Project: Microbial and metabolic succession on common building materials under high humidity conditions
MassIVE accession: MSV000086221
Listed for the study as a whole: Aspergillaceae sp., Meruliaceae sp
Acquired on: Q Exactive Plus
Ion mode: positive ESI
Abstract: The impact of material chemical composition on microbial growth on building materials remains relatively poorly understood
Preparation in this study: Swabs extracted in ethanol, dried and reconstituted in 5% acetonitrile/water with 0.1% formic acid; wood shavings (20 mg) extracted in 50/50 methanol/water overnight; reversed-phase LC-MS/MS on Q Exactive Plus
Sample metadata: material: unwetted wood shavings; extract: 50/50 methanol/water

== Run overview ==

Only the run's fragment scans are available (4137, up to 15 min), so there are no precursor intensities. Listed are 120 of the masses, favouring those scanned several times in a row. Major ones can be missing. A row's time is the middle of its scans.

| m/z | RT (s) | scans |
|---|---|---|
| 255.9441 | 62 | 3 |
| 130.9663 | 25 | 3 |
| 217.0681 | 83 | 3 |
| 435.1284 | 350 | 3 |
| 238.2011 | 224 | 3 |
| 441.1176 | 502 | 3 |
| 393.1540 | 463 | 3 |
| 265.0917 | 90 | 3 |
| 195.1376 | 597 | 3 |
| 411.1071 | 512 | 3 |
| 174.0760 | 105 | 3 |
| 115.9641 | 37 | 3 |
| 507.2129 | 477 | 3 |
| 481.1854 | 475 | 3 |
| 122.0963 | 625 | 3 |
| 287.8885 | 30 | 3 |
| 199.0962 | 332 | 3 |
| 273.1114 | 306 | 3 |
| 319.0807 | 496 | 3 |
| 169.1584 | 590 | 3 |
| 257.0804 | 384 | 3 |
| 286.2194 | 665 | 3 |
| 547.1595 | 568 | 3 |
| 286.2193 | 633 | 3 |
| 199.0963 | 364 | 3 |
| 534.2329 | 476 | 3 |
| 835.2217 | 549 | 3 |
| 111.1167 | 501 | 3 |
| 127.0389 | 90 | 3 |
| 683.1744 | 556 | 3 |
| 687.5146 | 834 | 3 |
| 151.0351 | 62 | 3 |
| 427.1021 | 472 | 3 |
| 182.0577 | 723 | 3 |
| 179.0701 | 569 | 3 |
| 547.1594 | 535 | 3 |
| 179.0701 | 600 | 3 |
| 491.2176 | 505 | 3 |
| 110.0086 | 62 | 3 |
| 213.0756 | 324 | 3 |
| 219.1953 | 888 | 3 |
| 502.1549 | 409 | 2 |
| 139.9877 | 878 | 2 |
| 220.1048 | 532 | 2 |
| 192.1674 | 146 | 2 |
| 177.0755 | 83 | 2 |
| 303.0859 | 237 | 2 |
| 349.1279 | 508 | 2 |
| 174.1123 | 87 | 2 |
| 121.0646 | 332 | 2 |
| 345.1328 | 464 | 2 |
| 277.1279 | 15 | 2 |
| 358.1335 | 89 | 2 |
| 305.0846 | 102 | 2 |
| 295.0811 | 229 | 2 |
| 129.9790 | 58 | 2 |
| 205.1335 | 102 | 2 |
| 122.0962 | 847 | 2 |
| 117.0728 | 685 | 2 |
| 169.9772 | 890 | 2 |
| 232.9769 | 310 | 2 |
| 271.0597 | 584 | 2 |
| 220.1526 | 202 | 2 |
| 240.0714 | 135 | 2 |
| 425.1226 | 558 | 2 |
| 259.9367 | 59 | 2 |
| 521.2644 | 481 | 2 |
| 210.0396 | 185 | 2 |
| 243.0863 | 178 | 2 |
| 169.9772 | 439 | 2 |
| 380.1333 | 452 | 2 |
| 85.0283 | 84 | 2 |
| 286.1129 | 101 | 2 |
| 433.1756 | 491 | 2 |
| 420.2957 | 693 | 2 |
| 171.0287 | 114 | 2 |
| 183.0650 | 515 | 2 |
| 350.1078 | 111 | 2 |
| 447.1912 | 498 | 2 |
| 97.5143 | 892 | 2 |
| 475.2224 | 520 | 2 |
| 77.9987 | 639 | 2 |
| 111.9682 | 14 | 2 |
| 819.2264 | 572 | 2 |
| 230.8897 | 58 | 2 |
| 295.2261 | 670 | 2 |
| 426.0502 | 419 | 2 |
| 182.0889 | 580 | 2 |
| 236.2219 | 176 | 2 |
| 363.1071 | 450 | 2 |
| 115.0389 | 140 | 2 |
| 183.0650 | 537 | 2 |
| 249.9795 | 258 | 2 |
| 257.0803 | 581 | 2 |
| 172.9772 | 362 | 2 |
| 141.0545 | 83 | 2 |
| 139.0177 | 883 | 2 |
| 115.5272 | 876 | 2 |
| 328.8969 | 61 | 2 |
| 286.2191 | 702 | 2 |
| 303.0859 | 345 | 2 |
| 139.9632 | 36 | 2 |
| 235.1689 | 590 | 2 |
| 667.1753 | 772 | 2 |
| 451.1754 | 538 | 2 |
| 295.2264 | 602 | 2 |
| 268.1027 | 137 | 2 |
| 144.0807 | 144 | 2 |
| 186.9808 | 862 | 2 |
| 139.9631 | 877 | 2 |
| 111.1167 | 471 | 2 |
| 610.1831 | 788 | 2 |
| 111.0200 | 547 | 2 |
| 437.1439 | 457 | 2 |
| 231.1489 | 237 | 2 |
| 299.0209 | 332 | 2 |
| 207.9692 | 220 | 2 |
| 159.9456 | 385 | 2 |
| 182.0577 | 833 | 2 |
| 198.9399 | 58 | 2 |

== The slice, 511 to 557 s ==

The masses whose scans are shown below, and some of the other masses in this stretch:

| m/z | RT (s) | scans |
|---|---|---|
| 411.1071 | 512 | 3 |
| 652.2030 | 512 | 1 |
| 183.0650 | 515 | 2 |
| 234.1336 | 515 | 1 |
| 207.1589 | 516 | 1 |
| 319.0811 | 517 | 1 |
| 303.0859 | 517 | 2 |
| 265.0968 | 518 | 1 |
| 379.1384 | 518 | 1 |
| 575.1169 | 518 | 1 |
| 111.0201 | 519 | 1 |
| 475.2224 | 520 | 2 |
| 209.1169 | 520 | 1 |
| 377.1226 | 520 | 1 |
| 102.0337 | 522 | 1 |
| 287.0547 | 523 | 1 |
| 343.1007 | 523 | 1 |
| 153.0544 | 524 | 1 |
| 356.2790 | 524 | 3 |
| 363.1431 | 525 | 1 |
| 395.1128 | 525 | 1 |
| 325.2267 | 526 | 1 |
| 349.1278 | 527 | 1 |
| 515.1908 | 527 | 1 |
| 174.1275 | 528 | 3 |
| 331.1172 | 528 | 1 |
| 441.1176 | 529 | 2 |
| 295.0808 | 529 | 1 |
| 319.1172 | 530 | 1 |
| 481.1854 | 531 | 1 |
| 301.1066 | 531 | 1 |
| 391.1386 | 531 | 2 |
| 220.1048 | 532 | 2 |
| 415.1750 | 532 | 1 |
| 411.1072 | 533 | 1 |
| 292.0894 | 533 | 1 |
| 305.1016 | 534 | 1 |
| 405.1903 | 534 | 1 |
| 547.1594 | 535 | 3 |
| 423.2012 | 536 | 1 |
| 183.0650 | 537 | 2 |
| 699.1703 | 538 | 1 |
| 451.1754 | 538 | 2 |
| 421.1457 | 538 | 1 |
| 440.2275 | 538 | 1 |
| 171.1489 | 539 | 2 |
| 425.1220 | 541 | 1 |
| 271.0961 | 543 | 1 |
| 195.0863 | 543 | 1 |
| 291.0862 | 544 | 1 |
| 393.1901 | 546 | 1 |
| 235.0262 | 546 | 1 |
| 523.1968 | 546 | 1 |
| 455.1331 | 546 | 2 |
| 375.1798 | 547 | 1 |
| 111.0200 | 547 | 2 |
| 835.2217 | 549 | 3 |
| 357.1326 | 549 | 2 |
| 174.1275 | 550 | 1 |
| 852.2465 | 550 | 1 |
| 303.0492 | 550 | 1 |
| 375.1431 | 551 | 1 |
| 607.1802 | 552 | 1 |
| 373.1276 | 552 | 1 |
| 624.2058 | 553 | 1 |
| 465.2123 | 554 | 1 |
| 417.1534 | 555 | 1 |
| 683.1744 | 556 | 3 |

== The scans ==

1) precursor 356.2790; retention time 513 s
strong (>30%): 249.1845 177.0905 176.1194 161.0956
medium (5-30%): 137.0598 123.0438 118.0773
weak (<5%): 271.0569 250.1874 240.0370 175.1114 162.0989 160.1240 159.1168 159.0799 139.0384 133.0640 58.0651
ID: Tentatively 1,4-bis(2-tert-butylperoxypropan-2-yl)benzene, CC(C)(C)OOC(C)(C)c1ccc(C(C)(C)OOC(C)(C)C)cc1 (C20H34O4, [M+NH4]+). Confidence 0.56.
Ranked candidates for C20H34O4 [M+NH4]+:
  0.56 1,4-bis(2-tert-butylperoxypropan-2-yl)benzene, CC(C)(C)OOC(C)(C)c1ccc(C(C)(C)OOC(C)(C)C)cc1
  0.44 something else
Peak assignments:
  177.0905: C11H13O2+
  176.1194: C12H16O+•
  175.1114: C12H15O+
  161.0956: C11H13O+
  159.0799: C11H11O+
  137.0598: C8H9O2+
  123.0438: C7H7O2+
  118.0773: C9H10+•

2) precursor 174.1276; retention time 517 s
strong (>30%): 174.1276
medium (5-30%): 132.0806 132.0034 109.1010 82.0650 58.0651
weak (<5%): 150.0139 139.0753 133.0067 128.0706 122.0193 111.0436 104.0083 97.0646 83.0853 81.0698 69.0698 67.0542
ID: Ion formula C12H16N+; adduct and structure open. A better scan would help confirm this. Confidence 0.97.
Peak assignments:
  174.1276: C12H16N+ precursor
  132.0806: C9H10N+
  109.1010: C8H13+
  83.0853: C6H11+
  82.0650: C5H8N+
  81.0698: C6H9+
  69.0698: C5H9+
  67.0542: C5H7+
  58.0651: C3H8N+

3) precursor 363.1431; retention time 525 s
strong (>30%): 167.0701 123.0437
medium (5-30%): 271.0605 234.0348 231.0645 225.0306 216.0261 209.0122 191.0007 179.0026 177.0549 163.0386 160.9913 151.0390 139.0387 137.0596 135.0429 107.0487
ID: Ion formula C19H23O7+; adduct and structure open. Confidence 0.93.
Peak assignments:
  231.0645: C13H11O4+
  177.0549: C10H9O3+
  167.0701: C9H11O3+
  163.0386: C9H7O3+
  151.0390: C8H7O3+
  139.0387: C7H7O3+
  137.0596: C8H9O2+
  123.0437: C7H7O2+
  107.0487: C7H7O+

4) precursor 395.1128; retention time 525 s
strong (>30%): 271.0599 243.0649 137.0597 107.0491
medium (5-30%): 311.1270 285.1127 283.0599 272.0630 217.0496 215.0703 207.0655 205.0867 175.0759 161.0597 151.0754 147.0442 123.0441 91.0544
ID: Ion formula probably C22H19O7+. Confidence 0.59.
Peak assignments:
  311.1270: C19H19O4+
  283.0599: C16H11O5+
  271.0599: C15H11O5+
  243.0649: C14H11O4+
  217.0496: C12H9O4+
  215.0703: C13H11O3+
  207.0655: C11H11O4+
  175.0759: C11H11O2+
  161.0597: C10H9O2+
  151.0754: C9H11O2+
  147.0442: C9H7O2+
  137.0597: C8H9O2+
  123.0441: C7H7O2+
  107.0491: C7H7O+
  91.0544: C7H7+

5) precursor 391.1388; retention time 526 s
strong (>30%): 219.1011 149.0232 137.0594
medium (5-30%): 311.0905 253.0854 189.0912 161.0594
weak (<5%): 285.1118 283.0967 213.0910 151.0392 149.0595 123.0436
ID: C20H23O8+; most likely C20H22O8 as [M+H]+. No structure assigned. Confidence 0.84.
Peak assignments:
  311.0905: C18H15O5+
  285.1118: C17H17O4+
  253.0854: C16H13O3+
  219.1011: C13H15O3+
  189.0912: C12H13O2+
  161.0594: C10H9O2+
  151.0392: C8H7O3+
  149.0595: C9H9O2+
  149.0232: C8H5O3+
  137.0594: C8H9O2+

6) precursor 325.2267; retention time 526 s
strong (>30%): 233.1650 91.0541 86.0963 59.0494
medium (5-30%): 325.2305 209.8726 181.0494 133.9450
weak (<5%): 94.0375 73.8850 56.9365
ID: Likely Denatonium, CC[N+](CC)(CC(=O)Nc1c(C)cccc1C)Cc1ccccc1 (C21H29N2O, [M]+). Confidence 0.87. Likely class: Carboxylic acids and derivatives.
Ranked candidates for C21H29N2O [M]+:
  0.87 Denatonium, CC[N+](CC)(CC(=O)Nc1c(C)cccc1C)Cc1ccccc1
  0.13 something else
Peak assignments:
  325.2305: C21H29N2O+ precursor
  233.1650: C14H21N2O+
  91.0541: C7H7+ benzyl/tropylium
  86.0963: C5H12N+
  59.0494: C3H7O+

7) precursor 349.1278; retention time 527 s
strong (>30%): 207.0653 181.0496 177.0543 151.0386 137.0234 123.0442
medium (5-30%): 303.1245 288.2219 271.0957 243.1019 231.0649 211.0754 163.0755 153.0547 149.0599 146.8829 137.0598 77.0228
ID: Ion formula C18H21O7+; adduct and structure open. Confidence 1.00.
Peak assignments:
  271.0957: C16H15O4+
  243.1019: C15H15O3+
  231.0649: C13H11O4+
  211.0754: C14H11O2+
  207.0653: C11H11O4+
  181.0496: C9H9O4+
  177.0543: C10H9O3+
  163.0755: C10H11O2+
  153.0547: C8H9O3+
  151.0386: C8H7O3+
  149.0599: C9H9O2+
  137.0598: C8H9O2+
  137.0234: C7H5O3+
  123.0442: C7H7O2+
  77.0228: C2H5O3+

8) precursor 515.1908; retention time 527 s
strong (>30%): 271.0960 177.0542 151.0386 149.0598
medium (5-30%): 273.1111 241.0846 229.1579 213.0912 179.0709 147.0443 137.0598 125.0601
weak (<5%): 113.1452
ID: [M+H]+ of C27H30O10; a weak lead is COc1cc(C(CO)C(=O)c2ccc(OC(CO)C(O)c3ccc(O)c(OC)c3)c(OC)c2)ccc1O or something close to it. Confidence 0.50.
Ranked candidates for C27H30O10 [M+H]+:
  0.34 COc1cc(C(CO)C(=O)c2ccc(OC(CO)C(O)c3ccc(O)c(OC)c3)c(OC)c2)ccc1O
  0.66 something else
Peak assignments:
  273.1111: C16H17O4+
  271.0960: C16H15O4+
  241.0846: C15H13O3+
  229.1579: C16H21O+
  213.0912: C14H13O2+
  179.0709: C10H11O3+
  177.0542: C10H9O3+
  151.0386: C8H7O3+
  149.0598: C9H9O2+
  147.0443: C9H7O2+
  137.0598: C8H9O2+
  125.0601: C7H9O2+

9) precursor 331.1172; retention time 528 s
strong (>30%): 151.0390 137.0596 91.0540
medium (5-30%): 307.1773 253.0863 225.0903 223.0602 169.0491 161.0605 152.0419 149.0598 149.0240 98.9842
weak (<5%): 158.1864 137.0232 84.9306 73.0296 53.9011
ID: C18H19O6+; most likely C18H18O6 as [M+H]+. No structure assigned. Confidence 0.82.
Ranked candidates for C18H18O6 [M+H]+:
  0.15 3-hydroxy-2,3,7-trimethoxy-2-phenylchromen-4-one, COc1ccc2c(c1)OC(OC)(c1ccccc1)C(O)(OC)C2=O
  0.85 something else
Peak assignments:
  253.0863: C16H13O3+
  225.0903: C15H13O2+
  223.0602: C11H11O5+
  169.0491: C8H9O4+
  161.0605: C10H9O2+
  151.0390: C8H7O3+
  149.0598: C9H9O2+
  149.0240: C8H5O3+
  137.0596: C8H9O2+
  137.0232: C7H5O3+
  91.0540: C7H7+

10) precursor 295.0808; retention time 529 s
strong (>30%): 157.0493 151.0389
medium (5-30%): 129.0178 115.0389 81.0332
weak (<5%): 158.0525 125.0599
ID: Ion formula probably C14H15O7+. Confidence 0.89.
Peak assignments:
  157.0493: C7H9O4+
  151.0389: C8H7O3+
  129.0178: C5H5O4+
  125.0599: C7H9O2+
  115.0389: C5H7O3+
  81.0332: C5H5O+

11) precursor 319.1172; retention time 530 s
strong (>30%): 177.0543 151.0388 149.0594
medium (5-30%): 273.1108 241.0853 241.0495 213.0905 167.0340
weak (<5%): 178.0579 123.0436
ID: C17H19O6+; most likely C17H18O6 as [M+H]+. No structure assigned. Confidence 0.98.
Ranked candidates for C17H18O6 [M+H]+:
  0.41 COc1cc(C(=O)C(CO)c2ccc(O)c(OC)c2)ccc1O
  0.18 Erone, COc1cc(C(=O)C(CO)Oc2ccccc2OC)ccc1O
  0.07 COc1ccc(C(=O)C(O)Cc2ccc(O)c(OC)c2)c(O)c1
  0.04 COc1ccc(O)c(C(=O)C(CO)c2ccc(OC)c(O)c2)c1
  0.30 something else
Peak assignments:
  273.1108: C16H17O4+
  241.0853: C15H13O3+
  241.0495: C14H9O4+
  213.0905: C14H13O2+
  177.0543: C10H9O3+
  167.0340: C8H7O4+
  151.0388: C8H7O3+
  149.0594: C9H9O2+
  123.0436: C7H7O2+

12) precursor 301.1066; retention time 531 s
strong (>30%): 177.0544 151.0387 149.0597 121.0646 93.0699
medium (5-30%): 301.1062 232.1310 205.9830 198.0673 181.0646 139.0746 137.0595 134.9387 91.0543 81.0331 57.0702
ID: C17H17O5+; most likely C17H16O5 as [M+H]+. No structure assigned. Confidence 0.96. Likely class: Neoflavonoids.
Peak assignments:
  301.1062: C17H17O5+ precursor
  181.0646: C13H9O+
  177.0544: C10H9O3+
  151.0387: C8H7O3+
  149.0597: C9H9O2+
  139.0746: C8H11O2+
  137.0595: C8H9O2+
  121.0646: C8H9O+
  93.0699: C7H9+
  91.0543: C7H7+
  81.0331: C5H5O+
  57.0702: C4H9+

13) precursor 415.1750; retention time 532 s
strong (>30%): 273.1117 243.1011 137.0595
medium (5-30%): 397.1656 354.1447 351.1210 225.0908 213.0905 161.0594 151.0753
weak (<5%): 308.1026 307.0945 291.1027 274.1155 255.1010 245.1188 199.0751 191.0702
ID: Ion formula C23H27O7+; adduct and structure open. Confidence 0.99.
Peak assignments:
  397.1656: C23H25O6+
  354.1447: C21H22O5+•
  351.1210: C21H19O5+
  273.1117: C16H17O4+
  255.1010: C16H15O3+
  243.1011: C15H15O3+
  225.0908: C15H13O2+
  213.0905: C14H13O2+
  199.0751: C13H11O2+
  191.0702: C11H11O3+
  161.0594: C10H9O2+
  151.0753: C9H11O2+
  137.0595: C8H9O2+

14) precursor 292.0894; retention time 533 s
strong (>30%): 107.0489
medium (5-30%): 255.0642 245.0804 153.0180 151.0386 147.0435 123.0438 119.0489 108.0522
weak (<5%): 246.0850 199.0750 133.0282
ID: C15H15O6+; most likely C15H14O6 as [M+H]+. No structure assigned. What was isolated is the M+1 isotope of that ion. Confidence 0.88.

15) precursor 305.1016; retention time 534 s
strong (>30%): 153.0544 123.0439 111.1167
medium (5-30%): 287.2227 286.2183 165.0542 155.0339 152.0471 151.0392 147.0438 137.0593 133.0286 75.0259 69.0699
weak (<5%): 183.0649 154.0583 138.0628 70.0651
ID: Ion formula C16H17O6+; adduct and structure open. Confidence 1.00.
Peak assignments:
  183.0649: C9H11O4+
  165.0542: C9H9O3+
  155.0339: C7H7O4+
  153.0544: C8H9O3+
  152.0471: C8H8O3+•
  151.0392: C8H7O3+
  147.0438: C9H7O2+
  137.0593: C8H9O2+
  133.0286: C8H5O2+
  123.0439: C7H7O2+
  69.0699: C5H9+

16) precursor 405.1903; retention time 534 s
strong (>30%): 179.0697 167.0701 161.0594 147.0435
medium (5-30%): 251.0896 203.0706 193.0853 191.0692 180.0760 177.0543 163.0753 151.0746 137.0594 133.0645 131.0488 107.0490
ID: Ion formula C22H29O7+; adduct and structure open. Confidence 1.00.
Ranked candidates for C22H28O7 [M+H]+:
  0.05 COCC=Cc1ccc(OC(CO)C(OC)c2ccc(O)c(OC)c2)c(OC)c1
  0.05 C=CCc1cc(OC)c(OC(C)C(O)c2cc(OC)c(O)c(OC)c2)c(OC)c1
  0.04 COCC=Cc1ccc(OC(COC)C(O)c2ccc(O)c(OC)c2)c(OC)c1
  0.86 something else
Peak assignments:
  203.0706: C12H11O3+
  193.0853: C11H13O3+
  191.0692: C11H11O3+
  179.0697: C10H11O3+
  177.0543: C10H9O3+
  167.0701: C9H11O3+
  163.0753: C10H11O2+
  161.0594: C10H9O2+
  151.0746: C9H11O2+
  147.0435: C9H7O2+
  137.0594: C8H9O2+
  133.0645: C9H9O+
  131.0488: C9H7O+
  107.0490: C7H7O+

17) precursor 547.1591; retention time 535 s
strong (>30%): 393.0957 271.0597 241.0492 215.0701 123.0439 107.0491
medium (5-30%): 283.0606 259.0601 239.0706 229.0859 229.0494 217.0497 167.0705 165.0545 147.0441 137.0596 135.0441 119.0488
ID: C30H27O10+; most likely C30H26O10 as [M+H]+. No structure assigned. Confidence 0.95. Likely class: Flavonoids.
Peak assignments:
  393.0957: C22H17O7+
  283.0606: C16H11O5+
  271.0597: C15H11O5+
  259.0601: C14H11O5+
  241.0492: C14H9O4+
  239.0706: C15H11O3+
  229.0859: C14H13O3+
  229.0494: C13H9O4+
  217.0497: C12H9O4+
  215.0701: C13H11O3+
  167.0705: C9H11O3+
  165.0545: C9H9O3+
  147.0441: C9H7O2+
  137.0596: C8H9O2+
  135.0441: C8H7O2+
  123.0439: C7H7O2+
  119.0488: C8H7O+
  107.0491: C7H7O+

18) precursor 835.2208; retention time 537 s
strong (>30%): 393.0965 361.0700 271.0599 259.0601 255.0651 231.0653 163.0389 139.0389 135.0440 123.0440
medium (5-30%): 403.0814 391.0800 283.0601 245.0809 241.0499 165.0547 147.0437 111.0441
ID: C45H39O16+; most likely C45H38O16 as [M+H]+. No structure assigned. Confidence 0.99. Likely class: Flavonoids.
Ranked candidates for C45H38O16 [M+H]+:
  0.07 Fisetinidol-(4beta->8)-catechin-(6->4beta)-ent-fisetinidol, Oc1ccc2c(c1)OC(c1ccc(O)c(O)c1)C(O)C2c1c(O)c2c(c(C3c4ccc(O)cc4OC(c4ccc(O)c(O)c4)C3O)c1O)OC(c1ccc(O)c(O)c1)C(O)C2
  0.04 Oc1ccc(C2c3c(O)c(C4c5ccc(O)cc5OC(c5ccc(O)c(O)c5)C4O)c4c(c3OC(c3ccc(O)c(O)c3)C2O)CC(O)C(c2ccc(O)c(O)c2)O4)c(O)c1
  0.89 something else
Peak assignments:
  403.0814: C23H15O7+
  393.0965: C22H17O7+
  391.0800: C22H15O7+
  361.0700: C21H13O6+
  283.0601: C16H11O5+
  271.0599: C15H11O5+
  259.0601: C14H11O5+
  255.0651: C15H11O4+
  245.0809: C14H13O4+
  241.0499: C14H9O4+
  231.0653: C13H11O4+
  165.0547: C9H9O3+
  163.0389: C9H7O3+
  147.0437: C9H7O2+
  139.0389: C7H7O3+
  135.0440: C8H7O2+
  123.0440: C7H7O2+
  111.0441: C6H7O2+

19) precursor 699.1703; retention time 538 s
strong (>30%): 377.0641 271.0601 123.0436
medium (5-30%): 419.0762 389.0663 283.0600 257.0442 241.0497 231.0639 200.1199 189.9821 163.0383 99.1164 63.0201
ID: Formula candidates: C37H31O14+, score 0.52; C29H35N2O16S+, score 0.19. The first would be C37H30O14 as [M+H]+. If C37H31O14+: assigned product ions: 419.0762 C23H15O8+, 389.0663 C22H13O7+, 377.0641 C21H13O7+, 283.0600 C16H11O5+, 271.0601 C15H11O5+, 257.0442 C14H9O5+, 241.0497 C14H9O4+, 231.0639 C13H11O4+, 163.0383 C9H7O3+, 123.0436 C7H7O2+, 99.1164 C7H15+.

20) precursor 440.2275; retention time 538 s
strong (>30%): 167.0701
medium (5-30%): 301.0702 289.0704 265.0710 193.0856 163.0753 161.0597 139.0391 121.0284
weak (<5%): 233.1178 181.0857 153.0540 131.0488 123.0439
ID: Tentatively 5,5'-Dimethoxysecoisolariciresinol, COc1cc(CC(CO)C(CO)Cc2cc(OC)c(O)c(OC)c2)cc(OC)c1O (C22H30O8, [M+NH4]+). Confidence 0.50. Likely class: Dibenzylbutane lignans.
Ranked candidates for C22H30O8 [M+NH4]+:
  0.50 5,5'-Dimethoxysecoisolariciresinol, COc1cc(CC(CO)C(CO)Cc2cc(OC)c(O)c(OC)c2)cc(OC)c1O
  0.50 something else
Peak assignments:
  265.0710: C13H13O6+
  193.0856: C11H13O3+
  167.0701: C9H11O3+
  163.0753: C10H11O2+
  161.0597: C10H9O2+
  139.0391: C7H7O3+
  121.0284: C7H5O2+

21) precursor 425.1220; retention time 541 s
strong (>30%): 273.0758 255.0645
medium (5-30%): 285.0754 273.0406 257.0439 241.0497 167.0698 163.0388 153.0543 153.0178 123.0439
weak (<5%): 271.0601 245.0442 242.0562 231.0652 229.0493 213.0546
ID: C23H21O8+; most likely C23H20O8 as [M+H]+. No structure assigned. Confidence 0.77.
Peak assignments:
  285.0754: C16H13O5+
  273.0758: C15H13O5+
  257.0439: C14H9O5+
  255.0645: C15H11O4+
  241.0497: C14H9O4+
  167.0698: C9H11O3+
  163.0388: C9H7O3+
  153.0543: C8H9O3+
  153.0178: C7H5O4+
  123.0439: C7H7O2+

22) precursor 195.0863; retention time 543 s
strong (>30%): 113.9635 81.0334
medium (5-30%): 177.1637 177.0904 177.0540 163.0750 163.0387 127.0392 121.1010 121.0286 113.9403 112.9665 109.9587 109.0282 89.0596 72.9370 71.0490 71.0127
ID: Ion formula C7H15O6+; adduct and structure open. Much of the strong signal is not assigned to this ion.

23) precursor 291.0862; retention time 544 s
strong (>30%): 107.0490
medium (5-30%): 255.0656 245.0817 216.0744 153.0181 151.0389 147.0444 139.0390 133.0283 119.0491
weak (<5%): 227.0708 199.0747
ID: C15H15O6+; most likely C15H14O6 as [M+H]+. No structure assigned. Confidence 0.99.
Peak assignments:
  255.0656: C15H11O4+
  245.0817: C14H13O4+
  153.0181: C7H5O4+
  151.0389: C8H7O3+
  147.0444: C9H7O2+
  139.0390: C7H7O3+
  133.0283: C8H5O2+
  119.0491: C8H7O+
  107.0490: C7H7O+

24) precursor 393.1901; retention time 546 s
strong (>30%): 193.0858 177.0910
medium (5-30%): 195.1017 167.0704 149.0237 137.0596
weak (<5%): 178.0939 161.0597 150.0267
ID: C21H29O7+; most likely C21H28O7 as [M+H]+. No structure assigned. Confidence 0.72.
Peak assignments:
  195.1017: C11H15O3+
  193.0858: C11H13O3+
  177.0910: C11H13O2+
  167.0704: C9H11O3+
  161.0597: C10H9O2+
  149.0237: C8H5O3+
  137.0596: C8H9O2+

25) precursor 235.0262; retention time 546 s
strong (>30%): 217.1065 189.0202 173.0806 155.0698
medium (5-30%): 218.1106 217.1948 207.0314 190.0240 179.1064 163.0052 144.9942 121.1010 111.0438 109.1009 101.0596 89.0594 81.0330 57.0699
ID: Mass differences fit CO to 207.0314, CH2O2 to 189.0202, SO3 to 155.0698. Small ions: 111.0438 C6H7O2+, 101.0596 C5H9O2+, 89.0594 C4H9O2+, 57.0699 C4H9+.

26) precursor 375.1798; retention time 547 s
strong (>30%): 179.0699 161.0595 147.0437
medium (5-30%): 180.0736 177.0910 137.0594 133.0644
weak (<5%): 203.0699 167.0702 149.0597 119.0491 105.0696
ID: Ion formula C21H27O6+; adduct and structure open. Confidence 0.99.
Peak assignments:
  179.0699: C10H11O3+
  177.0910: C11H13O2+
  161.0595: C10H9O2+
  147.0437: C9H7O2+
  137.0594: C8H9O2+
  133.0644: C9H9O+

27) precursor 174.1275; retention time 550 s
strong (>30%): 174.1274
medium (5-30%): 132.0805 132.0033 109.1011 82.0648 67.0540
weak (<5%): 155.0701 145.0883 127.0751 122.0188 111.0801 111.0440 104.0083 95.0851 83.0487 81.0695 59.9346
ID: Ion formula C12H16N+; adduct and structure open. Confidence 0.99.
Peak assignments:
  174.1274: C12H16N+ precursor
  145.0883: C10H11N+•
  132.0805: C9H10N+
  109.1011: C8H13+
  95.0851: C7H11+
  82.0648: C5H8N+
  81.0695: C6H9+
  67.0540: C5H7+

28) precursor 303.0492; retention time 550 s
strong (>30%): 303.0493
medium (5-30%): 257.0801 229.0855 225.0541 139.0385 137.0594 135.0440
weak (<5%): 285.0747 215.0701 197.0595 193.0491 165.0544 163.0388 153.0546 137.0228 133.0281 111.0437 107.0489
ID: Ion formula probably C15H11O7+.

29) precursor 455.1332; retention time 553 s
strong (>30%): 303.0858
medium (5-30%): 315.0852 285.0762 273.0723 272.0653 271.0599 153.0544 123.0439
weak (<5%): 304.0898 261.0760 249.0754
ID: Ion formula probably C24H23O9+. Confidence 0.69.
Peak assignments:
  315.0852: C17H15O6+
  303.0858: C16H15O6+
  285.0762: C16H13O5+
  271.0599: C15H11O5+
  249.0754: C13H13O5+
  153.0544: C8H9O3+
  123.0439: C7H7O2+

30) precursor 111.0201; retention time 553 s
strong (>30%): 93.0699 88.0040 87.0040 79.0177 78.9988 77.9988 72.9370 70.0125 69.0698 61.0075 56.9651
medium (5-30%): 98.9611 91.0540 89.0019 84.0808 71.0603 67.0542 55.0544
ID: Unknown.

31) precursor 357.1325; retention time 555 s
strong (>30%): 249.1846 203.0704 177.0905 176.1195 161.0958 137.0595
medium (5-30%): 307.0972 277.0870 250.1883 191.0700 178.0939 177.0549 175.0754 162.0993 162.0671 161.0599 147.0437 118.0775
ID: Ion formula C20H21O6+; adduct and structure open. Confidence 0.94.
Ranked candidates:
  0.08 Pluviatilol, COc1cc(C2OCC3C(c4ccc5c(c4)OCO5)OCC23)ccc1O as [M+H]+
  0.04 6-hydroxypinoresinol, COc1cc(C2OCC3C2COC3(O)c2ccc(O)c(OC)c2)ccc1O as [M+H-H2O]+
  0.04 Balanophonin, COc1cc(C2Oc3c(OC)cc(C=CC=O)cc3C2CO)ccc1O as [M+H]+
  0.84 something else
Peak assignments:
  307.0972: C19H15O4+
  203.0704: C12H11O3+
  191.0700: C11H11O3+
  177.0905: C11H13O2+
  177.0549: C10H9O3+
  176.1195: C12H16O+•
  175.0754: C11H11O2+
  162.0671: C10H10O2+•
  161.0958: C11H13O+
  161.0599: C10H9O2+
  147.0437: C9H7O2+
  137.0595: C8H9O2+
  118.0775: C9H10+•

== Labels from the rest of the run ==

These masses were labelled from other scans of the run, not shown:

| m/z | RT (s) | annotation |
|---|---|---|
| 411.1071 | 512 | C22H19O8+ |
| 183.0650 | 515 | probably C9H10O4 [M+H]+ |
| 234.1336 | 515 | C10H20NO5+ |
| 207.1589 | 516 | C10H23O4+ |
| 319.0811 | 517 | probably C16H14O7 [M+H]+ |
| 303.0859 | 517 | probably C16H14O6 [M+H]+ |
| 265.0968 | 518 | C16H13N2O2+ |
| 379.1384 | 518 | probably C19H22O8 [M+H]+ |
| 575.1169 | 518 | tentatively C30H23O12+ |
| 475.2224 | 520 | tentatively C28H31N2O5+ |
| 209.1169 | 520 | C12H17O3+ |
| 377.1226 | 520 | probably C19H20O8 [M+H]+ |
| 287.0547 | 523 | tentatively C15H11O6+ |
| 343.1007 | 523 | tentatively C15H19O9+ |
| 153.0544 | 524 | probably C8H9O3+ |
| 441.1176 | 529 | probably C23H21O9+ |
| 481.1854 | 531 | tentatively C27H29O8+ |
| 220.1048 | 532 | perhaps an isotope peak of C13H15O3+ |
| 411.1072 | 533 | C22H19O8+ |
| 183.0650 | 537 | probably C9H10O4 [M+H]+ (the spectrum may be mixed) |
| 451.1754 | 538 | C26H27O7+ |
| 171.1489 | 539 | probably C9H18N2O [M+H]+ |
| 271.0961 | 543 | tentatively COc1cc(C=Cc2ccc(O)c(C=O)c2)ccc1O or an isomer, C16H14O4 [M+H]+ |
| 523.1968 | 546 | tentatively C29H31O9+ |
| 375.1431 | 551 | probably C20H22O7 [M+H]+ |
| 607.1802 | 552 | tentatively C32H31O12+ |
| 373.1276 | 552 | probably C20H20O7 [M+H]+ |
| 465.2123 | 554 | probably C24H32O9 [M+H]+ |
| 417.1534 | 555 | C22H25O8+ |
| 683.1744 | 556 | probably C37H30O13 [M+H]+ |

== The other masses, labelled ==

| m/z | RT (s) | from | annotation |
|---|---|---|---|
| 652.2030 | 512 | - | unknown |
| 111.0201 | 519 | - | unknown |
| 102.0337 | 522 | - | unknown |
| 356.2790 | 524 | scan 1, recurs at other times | tentatively 1,4-bis(2-tert-butylperoxypropan-2-yl)benzene, C20H34O4 [M+NH4]+, usually a lab contaminant (perhaps background, or a peak's tail) |
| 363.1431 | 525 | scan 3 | C19H23O7+ |
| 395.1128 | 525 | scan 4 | tentatively C22H19O7+ |
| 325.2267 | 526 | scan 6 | likely Denatonium, C21H29N2O [M]+, usually a lab contaminant |
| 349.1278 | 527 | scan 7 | C18H21O7+ |
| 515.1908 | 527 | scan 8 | tentatively COc1cc(C(CO)C(=O)c2ccc(OC(CO)C(O)c3ccc(O)c(OC)c3)c(OC)c2)ccc1O or an isomer, C27H30O10 [M+H]+ |
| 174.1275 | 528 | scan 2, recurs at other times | probably C12H16N+ (perhaps background, or a peak's tail) |
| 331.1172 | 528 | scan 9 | probably C18H18O6 [M+H]+ |
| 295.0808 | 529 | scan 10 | tentatively C14H15O7+ |
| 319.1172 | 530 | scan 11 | probably C17H18O6 [M+H]+ |
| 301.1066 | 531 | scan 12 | probably C17H16O5 [M+H]+ |
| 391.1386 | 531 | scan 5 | probably C20H22O8 [M+H]+ |
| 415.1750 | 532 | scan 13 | C23H27O7+ |
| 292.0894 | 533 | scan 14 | perhaps an isotope peak of C15H15O6+ |
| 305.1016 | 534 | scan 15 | C16H17O6+ |
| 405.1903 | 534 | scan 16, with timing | probably [M+H-H2O]+ of the molecule that gives 440.2275 (tentatively 5,5'-Dimethoxysecoisolariciresinol) |
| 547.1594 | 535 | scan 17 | probably C30H26O10 [M+H]+ |
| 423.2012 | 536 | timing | probably [M+H]+ of the molecule that gives 440.2275 (tentatively 5,5'-Dimethoxysecoisolariciresinol) |
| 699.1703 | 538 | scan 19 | unknown |
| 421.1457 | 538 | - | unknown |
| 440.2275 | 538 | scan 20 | tentatively 5,5'-Dimethoxysecoisolariciresinol, C22H30O8 [M+NH4]+ |
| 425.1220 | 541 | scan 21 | probably C23H20O8 [M+H]+ |
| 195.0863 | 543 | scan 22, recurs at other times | probably C7H15O6+ (the spectrum may be mixed) (perhaps background, or a peak's tail) |
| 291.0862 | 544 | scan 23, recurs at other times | probably C15H14O6 [M+H]+ (perhaps background, or a peak's tail) |
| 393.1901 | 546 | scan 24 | probably C21H28O7 [M+H]+ |
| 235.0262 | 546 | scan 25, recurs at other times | unknown (perhaps background, or a peak's tail) |
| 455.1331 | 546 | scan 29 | tentatively C24H23O9+ |
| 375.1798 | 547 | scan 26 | C21H27O6+ |
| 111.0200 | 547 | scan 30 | unknown |
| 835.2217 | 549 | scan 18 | probably C45H38O16 [M+H]+ |
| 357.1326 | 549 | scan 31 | C20H21O6+ |
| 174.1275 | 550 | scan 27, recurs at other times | C12H16N+ (perhaps background, or a peak's tail) |
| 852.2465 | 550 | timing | probably [M+NH4]+ of the molecule that gives 835.2217 (C45H38O16) |
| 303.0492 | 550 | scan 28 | tentatively C15H11O7+ |
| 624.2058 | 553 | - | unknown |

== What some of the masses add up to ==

- At 538 s, 3 masses probably come from one molecule, tentatively 5,5'-Dimethoxysecoisolariciresinol (C22H30O8): 440.2275 [M+NH4]+, 423.2012 [M+H]+ and 405.1903 [M+H-H2O]+.
- At 549 s, 2 masses probably come from one molecule, C45H38O16: 835.2217 [M+H]+ and 852.2465 [M+NH4]+.